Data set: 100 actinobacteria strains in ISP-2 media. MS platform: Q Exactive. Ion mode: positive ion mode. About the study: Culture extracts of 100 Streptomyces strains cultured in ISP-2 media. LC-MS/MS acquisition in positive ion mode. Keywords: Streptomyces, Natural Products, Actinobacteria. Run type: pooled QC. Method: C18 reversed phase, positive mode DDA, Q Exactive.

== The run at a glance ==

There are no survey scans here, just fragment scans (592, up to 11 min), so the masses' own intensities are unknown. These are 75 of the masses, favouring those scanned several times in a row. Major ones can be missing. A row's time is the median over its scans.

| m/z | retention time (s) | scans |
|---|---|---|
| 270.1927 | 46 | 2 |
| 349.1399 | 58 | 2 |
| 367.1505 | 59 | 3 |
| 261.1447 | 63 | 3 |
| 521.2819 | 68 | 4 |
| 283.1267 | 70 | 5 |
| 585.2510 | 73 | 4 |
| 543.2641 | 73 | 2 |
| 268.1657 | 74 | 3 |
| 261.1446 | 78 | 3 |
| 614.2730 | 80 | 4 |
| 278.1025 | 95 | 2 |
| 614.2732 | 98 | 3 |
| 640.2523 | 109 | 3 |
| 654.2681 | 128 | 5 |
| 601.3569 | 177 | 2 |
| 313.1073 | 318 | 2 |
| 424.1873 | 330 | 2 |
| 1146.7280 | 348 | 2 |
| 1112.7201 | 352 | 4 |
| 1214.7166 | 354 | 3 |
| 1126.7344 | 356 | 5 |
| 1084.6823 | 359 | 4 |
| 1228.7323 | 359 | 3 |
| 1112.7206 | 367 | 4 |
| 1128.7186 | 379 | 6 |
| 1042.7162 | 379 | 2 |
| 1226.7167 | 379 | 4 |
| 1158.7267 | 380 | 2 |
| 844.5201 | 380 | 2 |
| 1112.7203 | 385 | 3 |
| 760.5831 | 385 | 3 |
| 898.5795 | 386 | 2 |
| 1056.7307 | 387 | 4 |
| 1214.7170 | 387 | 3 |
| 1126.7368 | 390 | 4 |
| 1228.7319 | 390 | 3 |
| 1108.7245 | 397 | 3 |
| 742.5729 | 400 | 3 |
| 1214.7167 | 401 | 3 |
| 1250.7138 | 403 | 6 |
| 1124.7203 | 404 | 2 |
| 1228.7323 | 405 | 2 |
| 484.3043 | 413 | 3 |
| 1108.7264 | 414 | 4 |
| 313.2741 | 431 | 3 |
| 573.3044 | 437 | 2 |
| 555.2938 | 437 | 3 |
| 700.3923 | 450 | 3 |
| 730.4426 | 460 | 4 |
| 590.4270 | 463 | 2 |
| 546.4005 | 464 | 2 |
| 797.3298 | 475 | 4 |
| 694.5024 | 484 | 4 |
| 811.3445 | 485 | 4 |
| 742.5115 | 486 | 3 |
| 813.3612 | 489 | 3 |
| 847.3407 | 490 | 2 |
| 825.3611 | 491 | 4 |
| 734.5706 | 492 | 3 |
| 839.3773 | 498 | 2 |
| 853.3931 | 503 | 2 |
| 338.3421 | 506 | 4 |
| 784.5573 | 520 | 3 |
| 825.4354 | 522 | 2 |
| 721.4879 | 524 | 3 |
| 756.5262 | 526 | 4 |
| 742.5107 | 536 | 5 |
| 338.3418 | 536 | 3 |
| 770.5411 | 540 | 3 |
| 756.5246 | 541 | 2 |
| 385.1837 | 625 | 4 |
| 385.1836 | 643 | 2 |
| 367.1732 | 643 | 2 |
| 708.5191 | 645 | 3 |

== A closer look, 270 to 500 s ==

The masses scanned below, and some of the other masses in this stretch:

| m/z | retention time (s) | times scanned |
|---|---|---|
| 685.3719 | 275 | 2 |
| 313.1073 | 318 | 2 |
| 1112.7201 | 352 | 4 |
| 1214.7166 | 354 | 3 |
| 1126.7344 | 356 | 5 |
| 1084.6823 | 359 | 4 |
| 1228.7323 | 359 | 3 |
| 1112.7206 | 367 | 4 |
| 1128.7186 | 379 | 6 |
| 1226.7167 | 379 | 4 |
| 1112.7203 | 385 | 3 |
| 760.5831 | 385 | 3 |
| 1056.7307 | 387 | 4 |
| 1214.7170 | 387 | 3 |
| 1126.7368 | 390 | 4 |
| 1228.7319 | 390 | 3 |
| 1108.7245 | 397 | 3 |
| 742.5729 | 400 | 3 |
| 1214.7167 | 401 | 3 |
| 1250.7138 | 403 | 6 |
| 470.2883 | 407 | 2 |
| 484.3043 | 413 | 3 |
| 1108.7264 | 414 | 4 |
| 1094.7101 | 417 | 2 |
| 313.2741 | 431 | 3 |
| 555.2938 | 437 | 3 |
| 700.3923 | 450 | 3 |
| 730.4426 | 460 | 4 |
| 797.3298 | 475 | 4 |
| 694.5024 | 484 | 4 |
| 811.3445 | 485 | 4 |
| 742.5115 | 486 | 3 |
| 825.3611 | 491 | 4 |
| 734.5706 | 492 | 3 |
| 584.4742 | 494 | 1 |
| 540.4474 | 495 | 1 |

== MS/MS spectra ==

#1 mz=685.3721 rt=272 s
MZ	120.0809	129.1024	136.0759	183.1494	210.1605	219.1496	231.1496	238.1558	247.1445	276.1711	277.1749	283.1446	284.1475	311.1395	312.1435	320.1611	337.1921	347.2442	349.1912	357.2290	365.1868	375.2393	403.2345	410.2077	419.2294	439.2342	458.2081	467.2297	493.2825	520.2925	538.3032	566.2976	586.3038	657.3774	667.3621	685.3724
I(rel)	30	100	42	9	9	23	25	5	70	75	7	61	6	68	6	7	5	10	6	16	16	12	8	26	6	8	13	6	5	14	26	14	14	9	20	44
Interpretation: Likely formula C38H48N6O6 ([M+H]+, ion C38H49N6O6+). Confidence 1.00. Likely class: Carboxylic acids and derivatives.
Fragment ions:
685.3724 C38H49N6O6+ (precursor)
667.3621 C38H47N6O5+ (H2O lost)
657.3774 C37H49N6O5+ (CO lost)
586.3038 C33H40N5O5+ (C5H9NO lost)
566.2976 C30H40N5O6+ (C8H9N lost)
538.3032 C29H40N5O5+ (C9H9NO lost)
520.2925 C29H38N5O4+ (C9H11NO2 lost)
493.2825 C28H37N4O4+ (C10H12N2O2 lost)
467.2297 C25H31N4O5+
458.2081 C27H28N3O4+
439.2342 C24H31N4O4+
419.2294 C21H31N4O5+
410.2077 C23H28N3O4+
403.2345 C21H31N4O4+
375.2393 C20H31N4O3+
365.1868 C22H25N2O3+
349.1912 C22H25N2O2+
337.1921 C21H25N2O2+
320.1611 C16H22N3O4+
311.1395 C18H19N2O3+
283.1446 C17H19N2O2+
276.1711 C15H22N3O2+
247.1445 C14H19N2O2+
238.1558 C12H20N3O2+
231.1496 C14H19N2O+
219.1496 C13H19N2O+
210.1605 C11H20N3O+
183.1494 C10H19N2O+
136.0759 C8H10NO+
129.1024 C6H13N2O+
120.0809 C8H10N+

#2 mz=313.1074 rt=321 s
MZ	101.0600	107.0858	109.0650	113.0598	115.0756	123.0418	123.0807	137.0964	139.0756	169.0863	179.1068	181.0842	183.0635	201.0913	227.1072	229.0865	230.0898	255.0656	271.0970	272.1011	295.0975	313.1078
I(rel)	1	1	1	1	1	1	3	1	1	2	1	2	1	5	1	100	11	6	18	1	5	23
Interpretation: Composition C18H17O5+; not identified further. Confidence 0.99.
Fragment ions:
313.1078 C18H17O5+ (precursor)
295.0975 C18H15O4+ (H2O lost)
271.0970 C16H15O4+ (C2H2O lost)
255.0656 C15H11O4+ (C3H6O lost)
229.0865 C14H13O3+ (C4H4O2 lost)
201.0913 C13H13O2+ (C5H4O3 lost)

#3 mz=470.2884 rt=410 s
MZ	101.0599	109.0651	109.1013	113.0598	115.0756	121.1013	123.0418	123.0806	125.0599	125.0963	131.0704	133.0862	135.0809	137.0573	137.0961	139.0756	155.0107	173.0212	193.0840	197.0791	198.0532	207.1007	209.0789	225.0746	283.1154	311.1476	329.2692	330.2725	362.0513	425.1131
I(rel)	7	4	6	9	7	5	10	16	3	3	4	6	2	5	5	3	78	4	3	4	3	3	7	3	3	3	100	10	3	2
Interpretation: Composition C21H45NO8P+; not identified further. Confidence 1.00. Likely class: Glycerophospholipids.
Fragment ions:
329.2692 C19H37O4+ (C2H8NO4P lost)
155.0107 C3H8O5P+
137.0961 C9H13O+
133.0862 C6H13O3+
131.0704 C6H11O3+
123.0806 C8H11O+
121.1013 C9H13+
115.0756 C6H11O2+
113.0598 C6H9O2+
109.1013 C8H13+
101.0599 C5H9O2+

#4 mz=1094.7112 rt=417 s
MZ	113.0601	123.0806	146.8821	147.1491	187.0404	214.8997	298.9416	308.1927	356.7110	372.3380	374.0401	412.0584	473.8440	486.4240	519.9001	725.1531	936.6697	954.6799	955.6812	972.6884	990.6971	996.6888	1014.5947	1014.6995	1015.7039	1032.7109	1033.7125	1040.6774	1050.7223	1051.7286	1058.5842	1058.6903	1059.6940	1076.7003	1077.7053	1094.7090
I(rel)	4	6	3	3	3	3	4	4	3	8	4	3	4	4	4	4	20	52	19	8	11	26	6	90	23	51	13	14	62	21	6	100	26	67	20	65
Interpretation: Likely formula C58H99N3O16 ([M+H]+, ion C58H100N3O16+). Confidence 0.91.
Fragment ions:
1094.7090 C58H100N3O16+ (precursor)
1076.7003 C58H98N3O15+ (H2O lost)
1058.6903 C58H96N3O14+ (2 H2O lost)
1050.7223 C57H100N3O14+ (CO2 lost)
1032.7109 C57H98N3O13+ (CH2O3 lost)
1014.6995 C57H96N3O12+ (CH4O4 lost)
996.6888 C57H94N3O11+
972.6884 C55H94N3O11+ (C3H6O5 lost)
954.6799 C55H92N3O10+ (C3H8O6 lost)
936.6697 C55H90N3O9+
372.3380 C24H42N3+
123.0806 C8H11O+
113.0601 C6H9O2+

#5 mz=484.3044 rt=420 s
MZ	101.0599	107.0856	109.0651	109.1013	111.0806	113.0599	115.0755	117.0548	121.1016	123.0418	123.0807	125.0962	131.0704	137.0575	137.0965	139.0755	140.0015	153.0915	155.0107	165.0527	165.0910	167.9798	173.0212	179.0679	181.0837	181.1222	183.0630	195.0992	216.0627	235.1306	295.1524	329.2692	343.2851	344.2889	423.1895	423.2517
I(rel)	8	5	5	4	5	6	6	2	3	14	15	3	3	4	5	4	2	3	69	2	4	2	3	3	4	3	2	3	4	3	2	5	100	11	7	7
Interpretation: Composition C22H47NO8P+; not identified further. Confidence 0.99. Likely class: Glycerophospholipids.
Fragment ions:
423.2517 C20H40O7P+ (C2H7NO lost)
343.2851 C20H39O4+ (C2H8NO4P lost)
329.2692 C19H37O4+ (C3H10NO4P lost)
165.0910 C10H13O2+
155.0107 C3H8O5P+
137.0965 C9H13O+
123.0807 C8H11O+
115.0755 C6H11O2+
113.0599 C6H9O2+
111.0806 C7H11O+
109.0651 C7H9O+
107.0856 C8H11+
101.0599 C5H9O2+

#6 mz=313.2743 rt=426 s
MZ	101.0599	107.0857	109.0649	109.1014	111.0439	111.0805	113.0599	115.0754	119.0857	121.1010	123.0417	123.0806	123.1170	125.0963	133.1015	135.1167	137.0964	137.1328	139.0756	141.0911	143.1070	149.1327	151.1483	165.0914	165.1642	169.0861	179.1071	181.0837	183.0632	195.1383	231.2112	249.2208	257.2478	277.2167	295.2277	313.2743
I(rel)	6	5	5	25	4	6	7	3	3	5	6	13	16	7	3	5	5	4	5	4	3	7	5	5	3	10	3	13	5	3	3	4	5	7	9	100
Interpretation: Composition C19H37O3+; not identified further. Confidence 0.92.
Fragment ions:
313.2743 C19H37O3+ (precursor)
257.2478 C16H33O2+ (C3H4O lost)
249.2208 C17H29O+
231.2112 C17H27+
165.1642 C12H21+ (C7H16O3 lost)
151.1483 C11H19+ (C8H18O3 lost)
149.1327 C11H17+
143.1070 C8H15O2+ (C11H22O lost)
141.0911 C8H13O2+ (C11H24O lost)
139.0756 C8H11O2+
137.1328 C10H17+ (C9H20O3 lost)
137.0964 C9H13O+
135.1167 C10H15+
133.1015 C10H13+
125.0963 C8H13O+ (C11H24O2 lost)
123.1170 C9H15+ (C10H22O3 lost)
123.0806 C8H11O+
121.1010 C9H13+
119.0857 C9H11+
115.0754 C6H11O2+ (C13H26O lost)
113.0599 C6H9O2+
111.0805 C7H11O+
111.0439 C6H7O2+
109.1014 C8H13+
109.0649 C7H9O+
107.0857 C8H11+
101.0599 C5H9O2+

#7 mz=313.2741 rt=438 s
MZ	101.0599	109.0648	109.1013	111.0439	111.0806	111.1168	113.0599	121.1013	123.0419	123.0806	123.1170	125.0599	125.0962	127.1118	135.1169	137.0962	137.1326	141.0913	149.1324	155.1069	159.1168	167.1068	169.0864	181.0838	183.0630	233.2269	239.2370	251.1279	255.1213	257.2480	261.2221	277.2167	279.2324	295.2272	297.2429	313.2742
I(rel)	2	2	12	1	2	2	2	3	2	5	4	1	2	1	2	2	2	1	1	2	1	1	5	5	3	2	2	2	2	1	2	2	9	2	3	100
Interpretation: Composition C19H37O3+; not identified further. Confidence 0.92.
Fragment ions:
313.2742 C19H37O3+ (precursor)
297.2429 C18H33O3+ (CH4 lost)
279.2324 C18H31O2+
261.2221 C18H29O+
257.2480 C16H33O2+ (C3H4O lost)
239.2370 C16H31O+ (C3H6O2 lost)
233.2269 C17H29+
167.1068 C10H15O2+
159.1168 C12H15+
155.1069 C9H15O2+ (C10H22O lost)
149.1324 C11H17+
141.0913 C8H13O2+ (C11H24O lost)
137.1326 C10H17+ (C9H20O3 lost)
137.0962 C9H13O+
135.1169 C10H15+
127.1118 C8H15O+ (C11H22O2 lost)
125.0962 C8H13O+ (C11H24O2 lost)
125.0599 C7H9O2+
123.1170 C9H15+ (C10H22O3 lost)
123.0806 C8H11O+
121.1013 C9H13+
113.0599 C6H9O2+
111.1168 C8H15+
111.0806 C7H11O+
111.0439 C6H7O2+
109.1013 C8H13+
109.0648 C7H9O+
101.0599 C5H9O2+

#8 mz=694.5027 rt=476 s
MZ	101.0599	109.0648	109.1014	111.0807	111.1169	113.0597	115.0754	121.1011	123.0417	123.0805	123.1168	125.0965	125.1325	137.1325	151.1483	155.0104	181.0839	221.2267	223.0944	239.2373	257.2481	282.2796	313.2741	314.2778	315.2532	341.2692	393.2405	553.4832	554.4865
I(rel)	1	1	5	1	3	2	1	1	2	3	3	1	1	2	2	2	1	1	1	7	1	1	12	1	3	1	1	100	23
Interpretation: Composition C36H73NO9P+; not identified further. Confidence 0.92. Likely class: Glycerophospholipids.
Fragment ions:
553.4832 C34H65O5+ (C2H8NO4P lost)
313.2741 C19H37O3+
239.2373 C16H31O+
109.1014 C8H13+

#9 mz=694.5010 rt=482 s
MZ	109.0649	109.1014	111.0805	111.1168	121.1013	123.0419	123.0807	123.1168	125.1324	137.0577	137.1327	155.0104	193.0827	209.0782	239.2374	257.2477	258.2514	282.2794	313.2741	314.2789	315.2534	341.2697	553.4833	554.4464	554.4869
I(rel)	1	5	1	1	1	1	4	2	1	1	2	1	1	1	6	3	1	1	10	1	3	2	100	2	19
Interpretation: Composition C36H73NO9P+; not identified further. Confidence 0.92. Likely class: Glycerophospholipids.
Fragment ions:
553.4833 C34H65O5+ (C2H8NO4P lost)
313.2741 C19H37O3+
239.2374 C16H31O+
109.1014 C8H13+

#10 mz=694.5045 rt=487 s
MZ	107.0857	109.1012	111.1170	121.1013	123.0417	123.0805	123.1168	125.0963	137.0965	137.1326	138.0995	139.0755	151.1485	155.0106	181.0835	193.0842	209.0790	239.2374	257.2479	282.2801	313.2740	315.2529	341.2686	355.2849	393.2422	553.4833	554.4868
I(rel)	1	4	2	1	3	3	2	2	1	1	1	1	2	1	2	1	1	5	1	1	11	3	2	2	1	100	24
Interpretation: Composition C36H73NO9P+; not identified further. Confidence 0.92. Likely class: Glycerophospholipids.
Fragment ions:
553.4833 C34H65O5+ (C2H8NO4P lost)
313.2740 C19H37O3+
239.2374 C16H31O+
109.1012 C8H13+

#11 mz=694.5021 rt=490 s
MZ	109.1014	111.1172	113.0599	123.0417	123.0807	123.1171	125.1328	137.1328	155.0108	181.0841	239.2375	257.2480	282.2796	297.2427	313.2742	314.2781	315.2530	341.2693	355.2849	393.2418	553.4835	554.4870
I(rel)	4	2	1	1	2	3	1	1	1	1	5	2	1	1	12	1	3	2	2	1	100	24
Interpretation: Composition C36H73NO9P+; not identified further. Confidence 0.92. Likely class: Glycerophospholipids.
Fragment ions:
553.4835 C34H65O5+ (C2H8NO4P lost)
313.2742 C19H37O3+
239.2375 C16H31O+

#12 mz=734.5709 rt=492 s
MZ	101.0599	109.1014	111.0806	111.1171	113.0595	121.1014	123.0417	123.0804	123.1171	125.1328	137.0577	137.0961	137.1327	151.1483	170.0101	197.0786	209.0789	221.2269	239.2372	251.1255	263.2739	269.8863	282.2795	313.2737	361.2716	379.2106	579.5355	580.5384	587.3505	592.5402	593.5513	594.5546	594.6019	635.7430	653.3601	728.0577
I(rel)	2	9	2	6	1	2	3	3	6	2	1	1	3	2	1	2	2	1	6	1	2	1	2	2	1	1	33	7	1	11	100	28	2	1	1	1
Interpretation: Level 3: PE 35:0 | C40H80NO8P | [M+H]+.
Fragment ions:
593.5513 C38H73O4+ (C2H8NO4P lost)
579.5355 C37H71O4+ (C3H10NO4P lost)
239.2372 C16H31O+
123.1171 C9H15+
111.1171 C8H15+
109.1014 C8H13+

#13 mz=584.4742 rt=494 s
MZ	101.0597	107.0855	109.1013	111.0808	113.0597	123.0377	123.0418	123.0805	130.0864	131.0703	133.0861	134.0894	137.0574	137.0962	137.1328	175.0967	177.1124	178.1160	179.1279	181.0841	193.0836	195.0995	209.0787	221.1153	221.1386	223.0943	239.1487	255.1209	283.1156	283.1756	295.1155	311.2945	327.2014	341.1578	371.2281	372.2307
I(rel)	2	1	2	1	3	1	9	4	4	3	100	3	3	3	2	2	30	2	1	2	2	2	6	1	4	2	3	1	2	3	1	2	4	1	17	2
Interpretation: Tentative composition C30H66NO9+. Confidence 0.66. Likely class: Organooxygen compounds.
Fragment ions:
371.2281 C16H35O9+
177.1124 C8H17O4+
133.0861 C6H13O3+
Structure candidates for C30H62O9 [M+NH4]+, most likely first:
0.47 CCCCCCCCCCCCCCOCCOCCOCCOCCOCCOCCOCCOCCO
0.53 none of these

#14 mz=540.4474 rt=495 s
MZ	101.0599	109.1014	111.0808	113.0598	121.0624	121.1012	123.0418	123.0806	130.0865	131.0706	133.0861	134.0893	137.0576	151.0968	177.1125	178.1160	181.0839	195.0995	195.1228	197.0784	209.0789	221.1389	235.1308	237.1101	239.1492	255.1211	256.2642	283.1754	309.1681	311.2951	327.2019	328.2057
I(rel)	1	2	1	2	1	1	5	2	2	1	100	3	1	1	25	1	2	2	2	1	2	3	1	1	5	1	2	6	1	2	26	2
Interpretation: Tentatively CCCCCCCCCCCCCCOCCOCCOCCOCCOCCOCCOCCO or a related isomer (C28H58O8, [M+NH4]+). Confidence 0.51. Likely class: Organooxygen compounds.
Fragment ions:
327.2019 C14H31O8+
283.1754 C12H27O7+
239.1492 C10H23O6+

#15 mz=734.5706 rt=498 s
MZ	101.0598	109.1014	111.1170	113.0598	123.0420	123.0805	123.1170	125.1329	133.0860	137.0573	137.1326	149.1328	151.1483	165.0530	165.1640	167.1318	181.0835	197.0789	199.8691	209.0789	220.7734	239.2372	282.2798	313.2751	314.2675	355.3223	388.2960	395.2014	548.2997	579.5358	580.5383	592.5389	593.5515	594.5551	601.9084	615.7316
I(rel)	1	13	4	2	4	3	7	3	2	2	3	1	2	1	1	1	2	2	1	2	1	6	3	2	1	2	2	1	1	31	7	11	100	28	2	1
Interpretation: Lipid: PE 35:0 (C40H80NO8P, [M+H]+). Only the total of carbons and double bonds is known.
Fragment ions:
593.5515 C38H73O4+ (C2H8NO4P lost)
579.5358 C37H71O4+ (C3H10NO4P lost)
239.2372 C16H31O+
123.1170 C9H15+
111.1170 C8H15+
109.1014 C8H13+

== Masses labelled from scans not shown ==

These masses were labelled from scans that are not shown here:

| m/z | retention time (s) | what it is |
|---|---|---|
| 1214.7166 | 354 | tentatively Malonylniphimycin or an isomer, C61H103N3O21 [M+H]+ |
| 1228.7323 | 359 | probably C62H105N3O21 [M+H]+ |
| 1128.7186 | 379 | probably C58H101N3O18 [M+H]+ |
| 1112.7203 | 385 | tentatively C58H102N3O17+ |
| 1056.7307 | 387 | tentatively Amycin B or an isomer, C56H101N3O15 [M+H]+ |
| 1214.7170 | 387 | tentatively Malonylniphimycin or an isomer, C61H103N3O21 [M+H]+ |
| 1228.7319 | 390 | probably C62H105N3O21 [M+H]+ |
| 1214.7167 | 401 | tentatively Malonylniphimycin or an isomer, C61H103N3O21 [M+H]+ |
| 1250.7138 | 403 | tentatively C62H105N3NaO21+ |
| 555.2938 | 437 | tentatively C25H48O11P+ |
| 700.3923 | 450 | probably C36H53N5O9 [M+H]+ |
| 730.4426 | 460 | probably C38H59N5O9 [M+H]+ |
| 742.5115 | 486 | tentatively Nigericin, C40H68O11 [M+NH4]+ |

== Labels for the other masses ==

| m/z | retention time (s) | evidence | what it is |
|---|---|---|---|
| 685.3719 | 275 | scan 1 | probably C38H48N6O6 [M+H]+ |
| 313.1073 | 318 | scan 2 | C18H17O5+ |
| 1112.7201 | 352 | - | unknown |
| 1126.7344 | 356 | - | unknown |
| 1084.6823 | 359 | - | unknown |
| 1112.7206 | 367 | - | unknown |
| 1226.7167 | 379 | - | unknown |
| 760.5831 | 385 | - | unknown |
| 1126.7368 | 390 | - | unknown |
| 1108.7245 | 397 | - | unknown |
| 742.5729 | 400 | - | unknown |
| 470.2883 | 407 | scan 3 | C21H45NO8P+ |
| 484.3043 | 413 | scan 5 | C22H47NO8P+ |
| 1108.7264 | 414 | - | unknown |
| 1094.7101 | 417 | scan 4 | probably C58H99N3O16 [M+H]+ |
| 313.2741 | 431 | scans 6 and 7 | C19H37O3+ |
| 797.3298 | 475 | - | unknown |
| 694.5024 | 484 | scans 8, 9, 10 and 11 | C36H73NO9P+ |
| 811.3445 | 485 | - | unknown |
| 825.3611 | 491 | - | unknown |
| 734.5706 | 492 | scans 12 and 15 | PE 35:0, C40H80NO8P [M+H]+ |
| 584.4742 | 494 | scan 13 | tentatively C30H66NO9+ |
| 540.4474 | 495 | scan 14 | tentatively CCCCCCCCCCCCCCOCCOCCOCCOCCOCCOCCOCCO or an isomer, C28H58O8 [M+NH4]+, usually a lab contaminant |